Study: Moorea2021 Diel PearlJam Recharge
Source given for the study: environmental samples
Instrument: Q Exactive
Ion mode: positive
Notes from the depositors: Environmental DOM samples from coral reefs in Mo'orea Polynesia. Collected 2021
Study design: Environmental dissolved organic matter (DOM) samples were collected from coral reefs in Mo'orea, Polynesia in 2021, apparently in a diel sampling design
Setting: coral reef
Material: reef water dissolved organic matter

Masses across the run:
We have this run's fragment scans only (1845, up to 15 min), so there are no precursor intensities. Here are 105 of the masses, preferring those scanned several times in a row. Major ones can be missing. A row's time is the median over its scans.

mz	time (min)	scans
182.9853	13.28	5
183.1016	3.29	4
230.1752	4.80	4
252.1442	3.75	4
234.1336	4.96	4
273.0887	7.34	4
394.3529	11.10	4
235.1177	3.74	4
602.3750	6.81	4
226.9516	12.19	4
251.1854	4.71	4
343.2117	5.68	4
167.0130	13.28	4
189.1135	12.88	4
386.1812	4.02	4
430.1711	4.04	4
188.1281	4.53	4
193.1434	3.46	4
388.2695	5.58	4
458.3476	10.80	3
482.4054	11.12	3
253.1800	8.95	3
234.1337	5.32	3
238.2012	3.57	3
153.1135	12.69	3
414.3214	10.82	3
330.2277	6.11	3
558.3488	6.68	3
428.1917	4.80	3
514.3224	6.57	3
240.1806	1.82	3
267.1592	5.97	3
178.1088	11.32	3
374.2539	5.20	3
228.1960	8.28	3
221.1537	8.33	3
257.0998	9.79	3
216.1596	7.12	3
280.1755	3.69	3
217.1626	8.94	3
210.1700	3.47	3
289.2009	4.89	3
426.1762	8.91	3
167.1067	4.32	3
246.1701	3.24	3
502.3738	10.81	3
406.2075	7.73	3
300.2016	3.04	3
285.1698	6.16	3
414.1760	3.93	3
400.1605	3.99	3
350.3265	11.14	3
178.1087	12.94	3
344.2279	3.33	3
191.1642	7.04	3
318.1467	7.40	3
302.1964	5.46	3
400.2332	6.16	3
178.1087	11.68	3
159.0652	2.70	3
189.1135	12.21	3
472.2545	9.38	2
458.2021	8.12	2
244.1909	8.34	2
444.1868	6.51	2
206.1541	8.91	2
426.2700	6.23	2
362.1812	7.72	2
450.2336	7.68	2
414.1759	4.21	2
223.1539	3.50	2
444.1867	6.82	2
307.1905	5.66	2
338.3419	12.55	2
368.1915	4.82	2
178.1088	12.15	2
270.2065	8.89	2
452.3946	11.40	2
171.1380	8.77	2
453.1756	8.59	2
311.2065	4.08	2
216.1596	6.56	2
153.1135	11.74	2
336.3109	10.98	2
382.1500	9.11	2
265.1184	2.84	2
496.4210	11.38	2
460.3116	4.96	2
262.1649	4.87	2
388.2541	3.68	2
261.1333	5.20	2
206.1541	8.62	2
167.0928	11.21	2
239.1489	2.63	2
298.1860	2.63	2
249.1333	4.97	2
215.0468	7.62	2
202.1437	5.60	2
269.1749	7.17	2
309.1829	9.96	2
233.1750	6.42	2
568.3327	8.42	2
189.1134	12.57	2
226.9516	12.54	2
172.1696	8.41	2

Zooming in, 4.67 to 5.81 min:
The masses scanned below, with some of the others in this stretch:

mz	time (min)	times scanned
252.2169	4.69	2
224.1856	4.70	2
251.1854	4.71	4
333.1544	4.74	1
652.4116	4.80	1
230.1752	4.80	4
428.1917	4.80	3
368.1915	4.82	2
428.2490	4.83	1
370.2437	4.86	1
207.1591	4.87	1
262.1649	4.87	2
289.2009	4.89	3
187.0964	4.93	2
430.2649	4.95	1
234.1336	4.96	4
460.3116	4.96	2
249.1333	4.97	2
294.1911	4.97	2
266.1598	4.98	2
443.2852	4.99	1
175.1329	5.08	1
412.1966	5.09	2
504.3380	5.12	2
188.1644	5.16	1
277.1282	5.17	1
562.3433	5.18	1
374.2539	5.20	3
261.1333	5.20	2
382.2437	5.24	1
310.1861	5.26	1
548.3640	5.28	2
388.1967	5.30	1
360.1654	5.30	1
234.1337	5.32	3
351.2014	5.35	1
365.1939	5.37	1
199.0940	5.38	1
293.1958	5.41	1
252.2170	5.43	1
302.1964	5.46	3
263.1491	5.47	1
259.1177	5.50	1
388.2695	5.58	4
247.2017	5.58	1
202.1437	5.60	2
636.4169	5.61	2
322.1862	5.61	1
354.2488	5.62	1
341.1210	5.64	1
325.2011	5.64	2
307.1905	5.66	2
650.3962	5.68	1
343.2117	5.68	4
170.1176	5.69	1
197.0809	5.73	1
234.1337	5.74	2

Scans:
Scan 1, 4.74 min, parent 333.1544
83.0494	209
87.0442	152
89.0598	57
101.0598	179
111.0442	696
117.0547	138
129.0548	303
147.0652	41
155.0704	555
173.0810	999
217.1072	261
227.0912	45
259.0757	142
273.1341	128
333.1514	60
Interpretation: Best ion formula, uncertain: C15H25O8+. Estimated probability 0.78.
Annotated peaks:
  m/z 83.0494 C5H7O+
  m/z 87.0442 C4H7O2+
  m/z 89.0598 C4H9O2+
  m/z 101.0598 C5H9O2+
  m/z 111.0442 C6H7O2+
  m/z 117.0547 C5H9O3+
  m/z 129.0548 C6H9O3+
  m/z 147.0652 C6H11O4+
  m/z 155.0704 C8H11O3+
  m/z 173.0810 C8H13O4+
  m/z 217.1072 C10H17O5+
  m/z 227.0912 C11H15O5+
  m/z 273.1341 C13H21O6+ loss of C2H4O2
  m/z 333.1514 C15H25O8+ (precursor)

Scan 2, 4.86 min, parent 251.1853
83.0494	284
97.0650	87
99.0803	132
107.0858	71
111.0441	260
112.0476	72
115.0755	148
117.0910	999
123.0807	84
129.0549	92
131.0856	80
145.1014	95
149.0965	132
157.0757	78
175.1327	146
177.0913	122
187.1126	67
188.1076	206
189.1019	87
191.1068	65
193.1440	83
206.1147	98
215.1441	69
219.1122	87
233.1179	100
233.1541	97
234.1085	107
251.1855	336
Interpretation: Ion C12H27O5+, likely [M+H]+ of C12H26O5; structure open. Estimated probability 0.96.
Annotated peaks:
  m/z 83.0494 C5H7O+
  m/z 97.0650 C6H9O+
  m/z 99.0803 C6H11O+
  m/z 107.0858 C8H11+
  m/z 111.0441 C6H7O2+
  m/z 115.0755 C6H11O2+
  m/z 117.0910 C6H13O2+
  m/z 123.0807 C8H11O+
  m/z 129.0549 C6H9O3+
  m/z 131.0856 C10H11+
  m/z 149.0965 C10H13O+
  m/z 175.1327 C9H19O3+ loss of C3H8O2
  m/z 193.1440 C9H21O4+ loss of C3H6O
  m/z 251.1855 C12H27O5+ (precursor)

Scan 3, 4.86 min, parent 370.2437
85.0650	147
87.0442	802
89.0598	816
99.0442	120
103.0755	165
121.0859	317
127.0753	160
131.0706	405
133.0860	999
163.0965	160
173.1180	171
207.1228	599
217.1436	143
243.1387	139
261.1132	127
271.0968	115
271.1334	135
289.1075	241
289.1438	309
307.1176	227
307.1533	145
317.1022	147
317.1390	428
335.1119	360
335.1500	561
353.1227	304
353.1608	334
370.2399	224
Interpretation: Ion C16H36NO8+, likely [M+NH4]+ of C16H32O8; structure open. Estimated probability 0.95.
Annotated peaks:
  m/z 85.0650 C5H9O+
  m/z 87.0442 C4H7O2+
  m/z 89.0598 C4H9O2+
  m/z 99.0442 C5H7O2+
  m/z 103.0755 C5H11O2+
  m/z 121.0859 C5H13O3+
  m/z 127.0753 C7H11O2+
  m/z 131.0706 C6H11O3+
  m/z 133.0860 C6H13O3+
  m/z 163.0965 C7H15O4+
  m/z 173.1180 C9H17O3+
  m/z 207.1228 C9H19O5+
  m/z 370.2399 C16H36NO8+ (precursor)

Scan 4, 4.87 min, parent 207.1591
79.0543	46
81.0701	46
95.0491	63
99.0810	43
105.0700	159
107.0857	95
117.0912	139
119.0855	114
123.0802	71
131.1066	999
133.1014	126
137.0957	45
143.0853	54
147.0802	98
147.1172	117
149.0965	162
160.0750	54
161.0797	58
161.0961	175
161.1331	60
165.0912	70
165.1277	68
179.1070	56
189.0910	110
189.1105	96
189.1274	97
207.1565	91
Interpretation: Ion C10H23O4+, likely [M+H]+ of C10H22O4; structure open. Estimated probability 0.96. Class: Organooxygen compounds.
Annotated peaks:
  m/z 79.0543 C6H7+
  m/z 81.0701 C6H9+
  m/z 95.0491 C6H7O+
  m/z 99.0810 C6H11O+
  m/z 105.0700 C8H9+
  m/z 107.0857 C8H11+
  m/z 117.0912 C6H13O2+ loss of C4H10O2
  m/z 119.0855 C9H11+
  m/z 123.0802 C8H11O+
  m/z 131.1066 C7H15O2+ loss of C3H8O2
  m/z 137.0957 C9H13O+

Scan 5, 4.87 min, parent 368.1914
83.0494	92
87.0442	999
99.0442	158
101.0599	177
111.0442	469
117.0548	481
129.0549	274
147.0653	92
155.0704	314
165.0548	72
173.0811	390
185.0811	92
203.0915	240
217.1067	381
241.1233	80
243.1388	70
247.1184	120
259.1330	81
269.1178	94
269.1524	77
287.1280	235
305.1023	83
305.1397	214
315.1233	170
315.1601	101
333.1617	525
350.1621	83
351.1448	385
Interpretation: Best ion formula, uncertain: C15H30NO9+. Estimated probability 0.56.
Annotated peaks:
  m/z 83.0494 C5H7O+
  m/z 87.0442 C4H7O2+
  m/z 99.0442 C5H7O2+
  m/z 101.0599 C5H9O2+
  m/z 111.0442 C6H7O2+
  m/z 117.0548 C5H9O3+
  m/z 129.0549 C6H9O3+
  m/z 147.0653 C6H11O4+
  m/z 155.0704 C8H11O3+
  m/z 165.0548 C9H9O3+
  m/z 173.0811 C8H13O4+
  m/z 185.0811 C9H13O4+
  m/z 203.0915 C9H15O5+
  m/z 217.1067 C10H17O5+
  m/z 247.1184 C11H19O6+

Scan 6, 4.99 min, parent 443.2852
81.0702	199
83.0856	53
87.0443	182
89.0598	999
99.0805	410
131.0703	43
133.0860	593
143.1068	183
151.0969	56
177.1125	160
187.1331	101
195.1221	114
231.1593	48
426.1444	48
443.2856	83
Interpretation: Ion C20H43O10+, likely [M+H]+ of C20H42O10; structure open. Estimated probability 0.97. Class: Organooxygen compounds.
Annotated peaks:
  m/z 81.0702 C6H9+
  m/z 83.0856 C6H11+
  m/z 87.0443 C4H7O2+
  m/z 89.0598 C4H9O2+
  m/z 99.0805 C6H11O+
  m/z 131.0703 C6H11O3+
  m/z 133.0860 C6H13O3+
  m/z 143.1068 C8H15O2+
  m/z 151.0969 C6H15O4+
  m/z 177.1125 C8H17O4+
  m/z 187.1331 C10H19O3+
  m/z 195.1221 C8H19O5+
  m/z 231.1593 C12H23O4+
  m/z 443.2856 C20H43O10+ (precursor)
Candidates for C20H42O10 [M+H]+, with the chance of each:
  CCC(CO)(COCCOCCOCCO)COCCOCCOCCOCCO (in silico) (0.08)
  CCC(COCCOCCO)(COCCOCCO)COCCOCCOCCO (0.07)
  CCC(O)COCCOCCOCCOCCOCCOCCOCCOCCO (0.04)
  OCCOCCOCCOCCOCCCCC(O)COCCOCCOCCO (in silico) (0.03)
  none of these (0.78)

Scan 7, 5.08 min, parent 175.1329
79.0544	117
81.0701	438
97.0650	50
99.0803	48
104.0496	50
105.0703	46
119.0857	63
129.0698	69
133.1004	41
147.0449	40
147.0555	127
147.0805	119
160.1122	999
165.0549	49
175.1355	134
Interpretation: Best ion formula, uncertain: C9H19O3+.

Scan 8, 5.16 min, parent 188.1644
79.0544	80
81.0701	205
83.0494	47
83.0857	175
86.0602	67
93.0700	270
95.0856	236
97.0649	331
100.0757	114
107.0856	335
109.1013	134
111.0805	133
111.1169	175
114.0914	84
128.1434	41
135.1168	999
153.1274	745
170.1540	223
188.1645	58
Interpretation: Composition C10H22NO2+; not identified further. Estimated probability 1.00.
Annotated peaks:
  m/z 79.0544 C6H7+
  m/z 81.0701 C6H9+
  m/z 83.0494 C5H7O+
  m/z 83.0857 C6H11+
  m/z 86.0602 C4H8NO+
  m/z 93.0700 C7H9+
  m/z 95.0856 C7H11+
  m/z 97.0649 C6H9O+
  m/z 100.0757 C5H10NO+ loss of C5H12O
  m/z 107.0856 C8H11+
  m/z 109.1013 C8H13+
  m/z 111.0805 C7H11O+
  m/z 111.1169 C8H15+ loss of C2H7NO2
  m/z 114.0914 C6H12NO+ loss of C4H10O
  m/z 128.1434 C8H18N+ loss of C2H4O2
  m/z 135.1168 C10H15+ loss of 2 H2O + NH3
  m/z 153.1274 C10H17O+ loss of H2O + NH3
  m/z 170.1540 C10H20NO+ loss of H2O
  m/z 188.1645 C10H22NO2+ (precursor)

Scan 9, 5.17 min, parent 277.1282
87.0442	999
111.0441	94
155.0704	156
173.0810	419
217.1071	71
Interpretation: Ion C12H21O7+, likely [M+H]+ of C12H20O7; structure open. Estimated probability 0.98. Class: Carboxylic acids and derivatives.
Annotated peaks:
  m/z 87.0442 C4H7O2+
  m/z 111.0441 C6H7O2+
  m/z 155.0704 C8H11O3+
  m/z 173.0810 C8H13O4+
  m/z 217.1071 C10H17O5+ loss of C2H4O2
Candidates for C12H20O7 [M+H]+, with the chance of each:
  6-[2-(2-acetyloxyethoxy)ethoxy]-6-oxohexanoic acid, CC(=O)OCCOCCOC(=O)CCCCC(=O)O (in silico) (0.19)
  none of these (0.81)

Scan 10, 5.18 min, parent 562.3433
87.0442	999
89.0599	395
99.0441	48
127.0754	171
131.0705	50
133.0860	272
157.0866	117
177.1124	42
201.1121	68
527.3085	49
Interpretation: Ion C24H52NO13+, likely [M+NH4]+ of C24H48O13; structure open. Estimated probability 0.87.
Annotated peaks:
  m/z 87.0442 C4H7O2+
  m/z 89.0599 C4H9O2+
  m/z 99.0441 C5H7O2+
  m/z 127.0754 C7H11O2+
  m/z 131.0705 C6H11O3+
  m/z 133.0860 C6H13O3+
  m/z 157.0866 C8H13O3+
  m/z 177.1124 C8H17O4+
  m/z 201.1121 C10H17O4+
  m/z 527.3085 C24H47O12+ loss of H2O + NH3

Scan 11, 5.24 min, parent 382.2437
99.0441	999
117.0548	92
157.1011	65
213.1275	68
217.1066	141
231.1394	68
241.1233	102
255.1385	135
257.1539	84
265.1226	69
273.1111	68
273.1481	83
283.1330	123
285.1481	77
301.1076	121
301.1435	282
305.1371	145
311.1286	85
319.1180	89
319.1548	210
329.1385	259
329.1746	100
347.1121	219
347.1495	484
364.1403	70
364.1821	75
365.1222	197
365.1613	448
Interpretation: By mass alone: 157.1011 C12H13+, 117.0548 C5H9O3+, 99.0441 C5H7O2+. No confident formula. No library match.

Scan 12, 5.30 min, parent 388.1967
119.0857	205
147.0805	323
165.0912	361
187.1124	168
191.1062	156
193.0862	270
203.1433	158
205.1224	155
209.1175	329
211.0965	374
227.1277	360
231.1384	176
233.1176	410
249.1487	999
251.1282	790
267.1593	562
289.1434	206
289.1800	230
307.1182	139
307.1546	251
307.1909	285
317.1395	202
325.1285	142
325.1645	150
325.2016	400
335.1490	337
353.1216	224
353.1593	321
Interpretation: Ion C18H30NO8+, likely [M+NH4]+ of C18H26O8; structure open. Estimated probability 0.92.
Annotated peaks:
  m/z 119.0857 C9H11+
  m/z 147.0805 C10H11O+
  m/z 165.0912 C10H13O2+
  m/z 187.1124 C13H15O+
  m/z 191.1062 C12H15O2+
  m/z 193.0862 C11H13O3+
  m/z 203.1433 C14H19O+
  m/z 205.1224 C13H17O2+
  m/z 209.1175 C12H17O3+
  m/z 211.0965 C11H15O4+
  m/z 227.1277 C12H19O4+
  m/z 231.1384 C15H19O2+
  m/z 249.1487 C15H21O3+
  m/z 251.1282 C14H19O4+
  m/z 267.1593 C15H23O4+
  m/z 289.1434 C17H21O4+
  m/z 307.1182 C16H19O6+
  m/z 307.1546 C17H23O5+
  m/z 317.1395 C18H21O5+
  m/z 325.1285 C16H21O7+
  m/z 325.1645 C17H25O6+ loss of CH5NO2
  m/z 335.1490 C18H23O6+ loss of 2 H2O + NH3
  m/z 353.1593 C18H25O7+ loss of H2O + NH3

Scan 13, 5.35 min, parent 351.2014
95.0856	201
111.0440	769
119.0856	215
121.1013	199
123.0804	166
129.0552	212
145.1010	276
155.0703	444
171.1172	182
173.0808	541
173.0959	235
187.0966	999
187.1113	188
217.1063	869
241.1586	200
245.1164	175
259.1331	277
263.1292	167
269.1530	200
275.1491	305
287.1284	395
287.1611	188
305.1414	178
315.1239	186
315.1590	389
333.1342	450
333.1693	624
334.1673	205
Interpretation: Best ion formula, uncertain: C16H31O8+. Estimated probability 0.81.
Annotated peaks:
  m/z 95.0856 C7H11+
  m/z 111.0440 C6H7O2+
  m/z 119.0856 C9H11+
  m/z 121.1013 C9H13+
  m/z 123.0804 C8H11O+
  m/z 129.0552 C6H9O3+
  m/z 145.1010 C11H13+
  m/z 155.0703 C8H11O3+
  m/z 171.1172 C13H15+
  m/z 173.0808 C8H13O4+
  m/z 173.0959 C12H13O+
  m/z 187.0966 C9H15O4+
  m/z 187.1113 C13H15O+
  m/z 217.1063 C10H17O5+
  m/z 275.1491 C13H23O6+ loss of C3H8O2

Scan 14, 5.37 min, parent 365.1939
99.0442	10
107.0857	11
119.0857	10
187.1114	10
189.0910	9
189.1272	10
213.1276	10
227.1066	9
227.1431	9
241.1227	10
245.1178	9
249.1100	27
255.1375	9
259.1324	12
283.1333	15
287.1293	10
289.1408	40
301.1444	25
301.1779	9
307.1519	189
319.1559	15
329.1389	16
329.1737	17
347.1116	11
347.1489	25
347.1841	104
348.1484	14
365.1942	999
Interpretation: Ion C18H30NaO6+, likely [M+Na]+ of C18H30O6; structure open. Estimated probability 0.95.
Annotated peaks:
  m/z 99.0442 C5H7O2+
  m/z 107.0857 C8H11+
  m/z 119.0857 C9H11+
  m/z 187.1114 C13H15O+
  m/z 189.0910 C12H13O2+
  m/z 189.1272 C13H17O+
  m/z 213.1276 C15H17O+
  m/z 227.1066 C15H15O2+
  m/z 227.1431 C16H19O+
  m/z 241.1227 C16H17O2+
  m/z 245.1178 C15H17O3+
  m/z 249.1100 C12H18NaO4+
  m/z 255.1375 C17H19O2+
  m/z 259.1324 C16H19O3+
  m/z 289.1408 C15H22NaO4+ loss of C3H8O2
  m/z 301.1779 C17H26NaO3+ loss of CH2O2 + H2O
  m/z 307.1519 C15H24NaO5+ loss of C3H6O
  m/z 347.1841 C18H28NaO5+ loss of H2O
  m/z 365.1942 C18H30NaO6+ (precursor)

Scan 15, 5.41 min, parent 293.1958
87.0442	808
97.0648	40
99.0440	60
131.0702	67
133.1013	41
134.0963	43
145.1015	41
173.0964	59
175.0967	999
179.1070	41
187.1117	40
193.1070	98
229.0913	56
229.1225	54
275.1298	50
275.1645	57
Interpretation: Ion C14H29O6+, likely [M+H]+ of C14H28O6; structure open. Estimated probability 0.96.
Annotated peaks:
  m/z 87.0442 C4H7O2+
  m/z 97.0648 C6H9O+
  m/z 99.0440 C5H7O2+
  m/z 131.0702 C6H11O3+
  m/z 133.1013 C10H13+
  m/z 145.1015 C11H13+
  m/z 175.0967 C8H15O4+
  m/z 179.1070 C11H15O2+
  m/z 193.1070 C8H17O5+

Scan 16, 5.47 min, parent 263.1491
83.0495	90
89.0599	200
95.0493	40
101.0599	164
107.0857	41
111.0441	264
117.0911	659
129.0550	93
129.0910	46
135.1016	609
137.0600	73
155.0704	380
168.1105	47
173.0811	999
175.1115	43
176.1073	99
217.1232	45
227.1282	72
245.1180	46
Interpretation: Ion C12H23O6+, likely [M+H]+ of C12H22O6; structure open. Estimated probability 1.00.
Annotated peaks:
  m/z 83.0495 C5H7O+
  m/z 89.0599 C4H9O2+
  m/z 95.0493 C6H7O+
  m/z 101.0599 C5H9O2+
  m/z 107.0857 C8H11+
  m/z 111.0441 C6H7O2+
  m/z 117.0911 C6H13O2+
  m/z 129.0550 C6H9O3+
  m/z 129.0910 C7H13O2+
  m/z 135.1016 C6H15O3+
  m/z 137.0600 C8H9O2+
  m/z 173.0811 C8H13O4+ loss of C4H10O2
  m/z 227.1282 C12H19O4+ loss of 2 H2O
Candidates for C12H22O6 [M+H]+, with the chance of each:
  6-[2-(2-ethoxyethoxy)ethoxy]-6-oxohexanoic acid, CCOCCOCCOC(=O)CCCCC(=O)O (in silico) (0.19)
  none of these (0.81)

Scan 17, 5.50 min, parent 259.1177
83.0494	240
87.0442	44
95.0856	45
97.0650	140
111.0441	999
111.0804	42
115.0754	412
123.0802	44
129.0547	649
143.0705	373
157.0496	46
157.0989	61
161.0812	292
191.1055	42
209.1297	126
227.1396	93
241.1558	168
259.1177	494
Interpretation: Composition C12H19O6+; not identified further. Estimated probability 0.99.
Annotated peaks:
  m/z 83.0494 C5H7O+
  m/z 87.0442 C4H7O2+
  m/z 95.0856 C7H11+
  m/z 97.0650 C6H9O+
  m/z 111.0441 C6H7O2+
  m/z 111.0804 C7H11O+
  m/z 115.0754 C6H11O2+
  m/z 123.0802 C8H11O+
  m/z 129.0547 C6H9O3+
  m/z 143.0705 C7H11O3+
  m/z 157.0496 C7H9O4+
  m/z 161.0812 C7H13O4+ loss of C5H6O2
  m/z 259.1177 C12H19O6+ (precursor)

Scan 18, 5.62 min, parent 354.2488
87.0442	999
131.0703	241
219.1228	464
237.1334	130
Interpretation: Ion C16H36NO7+, likely [M+NH4]+ of C16H32O7; structure open. Estimated probability 0.99.
Annotated peaks:
  m/z 87.0442 C4H7O2+
  m/z 131.0703 C6H11O3+
  m/z 237.1334 C10H21O6+

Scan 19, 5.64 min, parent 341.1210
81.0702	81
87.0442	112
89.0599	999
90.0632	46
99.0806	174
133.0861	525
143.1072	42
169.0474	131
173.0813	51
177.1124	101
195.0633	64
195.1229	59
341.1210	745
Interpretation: Ion C14H22NaO8+, likely [M+Na]+ of C14H22O8; structure open. Estimated probability 0.97.
Annotated peaks:
  m/z 81.0702 C6H9+
  m/z 87.0442 C4H7O2+
  m/z 89.0599 C4H9O2+
  m/z 99.0806 C6H11O+
  m/z 133.0861 C6H13O3+
  m/z 143.1072 C8H15O2+
  m/z 169.0474 C6H10NaO4+
  m/z 173.0813 C8H13O4+
  m/z 177.1124 C8H17O4+
  m/z 195.0633 C8H12NaO4+
  m/z 195.1229 C8H19O5+
  m/z 341.1210 C14H22NaO8+ (precursor)

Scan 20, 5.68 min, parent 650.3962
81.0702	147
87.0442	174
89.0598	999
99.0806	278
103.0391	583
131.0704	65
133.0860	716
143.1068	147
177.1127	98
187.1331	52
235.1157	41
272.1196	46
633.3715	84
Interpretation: Ion C28H60NO15+, likely [M+NH4]+ of C28H56O15; structure open. Estimated probability 0.96.
Annotated peaks:
  m/z 81.0702 C6H9+
  m/z 87.0442 C4H7O2+
  m/z 89.0598 C4H9O2+
  m/z 99.0806 C6H11O+
  m/z 103.0391 C4H7O3+
  m/z 131.0704 C6H11O3+
  m/z 133.0860 C6H13O3+
  m/z 143.1068 C8H15O2+
  m/z 177.1127 C8H17O4+
  m/z 187.1331 C10H19O3+
  m/z 633.3715 C28H57O15+ loss of NH3

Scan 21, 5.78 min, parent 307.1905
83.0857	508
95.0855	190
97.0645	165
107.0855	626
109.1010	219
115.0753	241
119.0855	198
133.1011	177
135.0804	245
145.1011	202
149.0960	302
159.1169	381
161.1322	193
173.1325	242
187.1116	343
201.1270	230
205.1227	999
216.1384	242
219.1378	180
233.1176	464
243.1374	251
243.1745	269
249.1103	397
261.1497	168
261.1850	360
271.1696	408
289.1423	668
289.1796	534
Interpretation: Composition C18H27O4+; not identified further. Estimated probability 1.00.
Annotated peaks:
  m/z 83.0857 C6H11+
  m/z 95.0855 C7H11+
  m/z 97.0645 C6H9O+
  m/z 107.0855 C8H11+
  m/z 109.1010 C8H13+
  m/z 115.0753 C6H11O2+
  m/z 119.0855 C9H11+
  m/z 133.1011 C10H13+
  m/z 135.0804 C9H11O+
  m/z 145.1011 C11H13+
  m/z 149.0960 C10H13O+
  m/z 159.1169 C12H15+
  m/z 161.1322 C12H17+
  m/z 173.1325 C13H17+
  m/z 187.1116 C13H15O+
  m/z 201.1270 C14H17O+
  m/z 205.1227 C13H17O2+
  m/z 219.1378 C14H19O2+ loss of C4H8O2
  m/z 233.1176 C14H17O3+ loss of C4H10O
  m/z 243.1374 C16H19O2+
  m/z 243.1745 C17H23O+ loss of CH2O2 + H2O
  m/z 261.1497 C16H21O3+ loss of C2H6O
  m/z 261.1850 C17H25O2+ loss of CH2O2
  m/z 271.1696 C18H23O2+ loss of 2 H2O
  m/z 289.1796 C18H25O3+ loss of H2O

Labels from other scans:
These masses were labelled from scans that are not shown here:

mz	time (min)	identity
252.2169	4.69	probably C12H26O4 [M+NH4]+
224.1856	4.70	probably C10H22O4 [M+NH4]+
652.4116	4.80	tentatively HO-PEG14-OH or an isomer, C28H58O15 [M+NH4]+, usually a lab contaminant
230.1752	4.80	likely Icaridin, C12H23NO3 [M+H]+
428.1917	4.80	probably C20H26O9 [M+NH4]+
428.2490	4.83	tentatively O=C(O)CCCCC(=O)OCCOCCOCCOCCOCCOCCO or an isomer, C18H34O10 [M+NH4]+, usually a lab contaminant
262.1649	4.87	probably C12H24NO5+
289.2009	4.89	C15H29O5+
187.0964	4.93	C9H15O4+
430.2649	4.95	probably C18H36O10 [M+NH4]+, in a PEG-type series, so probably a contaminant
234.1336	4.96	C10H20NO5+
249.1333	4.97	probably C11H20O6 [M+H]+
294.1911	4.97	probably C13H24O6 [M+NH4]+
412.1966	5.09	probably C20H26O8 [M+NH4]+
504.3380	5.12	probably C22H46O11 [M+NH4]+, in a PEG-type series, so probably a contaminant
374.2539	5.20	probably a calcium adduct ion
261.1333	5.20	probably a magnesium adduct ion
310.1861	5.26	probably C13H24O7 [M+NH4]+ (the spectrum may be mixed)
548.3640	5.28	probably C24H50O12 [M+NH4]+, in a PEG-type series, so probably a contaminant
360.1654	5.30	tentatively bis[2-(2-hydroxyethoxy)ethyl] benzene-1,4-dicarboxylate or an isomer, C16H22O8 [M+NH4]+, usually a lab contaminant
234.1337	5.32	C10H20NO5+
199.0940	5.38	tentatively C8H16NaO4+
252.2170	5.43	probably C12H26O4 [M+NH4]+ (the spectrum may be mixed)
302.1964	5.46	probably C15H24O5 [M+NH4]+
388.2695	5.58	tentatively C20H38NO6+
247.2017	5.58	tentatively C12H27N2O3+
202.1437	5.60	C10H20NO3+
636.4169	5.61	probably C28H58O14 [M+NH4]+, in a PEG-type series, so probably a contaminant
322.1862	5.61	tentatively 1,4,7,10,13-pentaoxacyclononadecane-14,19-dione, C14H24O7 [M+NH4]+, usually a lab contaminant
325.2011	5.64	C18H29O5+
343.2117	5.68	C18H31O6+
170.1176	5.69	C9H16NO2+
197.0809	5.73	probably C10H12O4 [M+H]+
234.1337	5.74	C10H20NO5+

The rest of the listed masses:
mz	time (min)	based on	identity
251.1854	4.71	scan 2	probably C12H26O5 [M+H]+
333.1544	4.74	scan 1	tentatively C15H25O8+
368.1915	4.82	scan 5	tentatively C15H30NO9+
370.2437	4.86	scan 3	probably C16H32O8 [M+NH4]+
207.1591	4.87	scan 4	probably C10H22O4 [M+H]+
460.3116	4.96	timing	probably [M+NH4]+ of the molecule that gives 443.2852 (C20H42O10), in a PEG-type series, so probably a contaminant
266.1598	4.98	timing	probably [M+NH4]+ of the molecule that gives 249.1333 (C11H20O6)
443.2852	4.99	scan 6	probably C20H42O10 [M+H]+, in a PEG-type series, so probably a contaminant
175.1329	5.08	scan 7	tentatively C9H19O3+
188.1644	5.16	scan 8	C10H22NO2+
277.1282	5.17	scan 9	probably C12H20O7 [M+H]+
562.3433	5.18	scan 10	probably C24H48O13 [M+NH4]+, in a PEG-type series, so probably a contaminant
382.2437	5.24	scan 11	unknown
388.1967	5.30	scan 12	probably C18H26O8 [M+NH4]+
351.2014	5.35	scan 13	tentatively C16H31O8+
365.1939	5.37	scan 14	probably C18H30O6 [M+Na]+
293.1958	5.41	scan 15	probably C14H28O6 [M+H]+
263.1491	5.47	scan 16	probably C12H22O6 [M+H]+
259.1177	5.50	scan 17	C12H19O6+
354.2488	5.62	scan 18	probably C16H32O7 [M+NH4]+
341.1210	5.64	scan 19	probably C14H22O8 [M+Na]+
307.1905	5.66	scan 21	C18H27O4+
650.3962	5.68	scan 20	probably C28H56O15 [M+NH4]+

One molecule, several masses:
- At 4.97 min, 2 masses probably come from one molecule, C11H20O6: 249.1333 [M+H]+ and 266.1598 [M+NH4]+.
- At 4.99 min, 2 masses probably come from one molecule, C20H42O10, in a PEG-type series, so probably a contaminant: 443.2852 [M+H]+ and 460.3116 [M+NH4]+.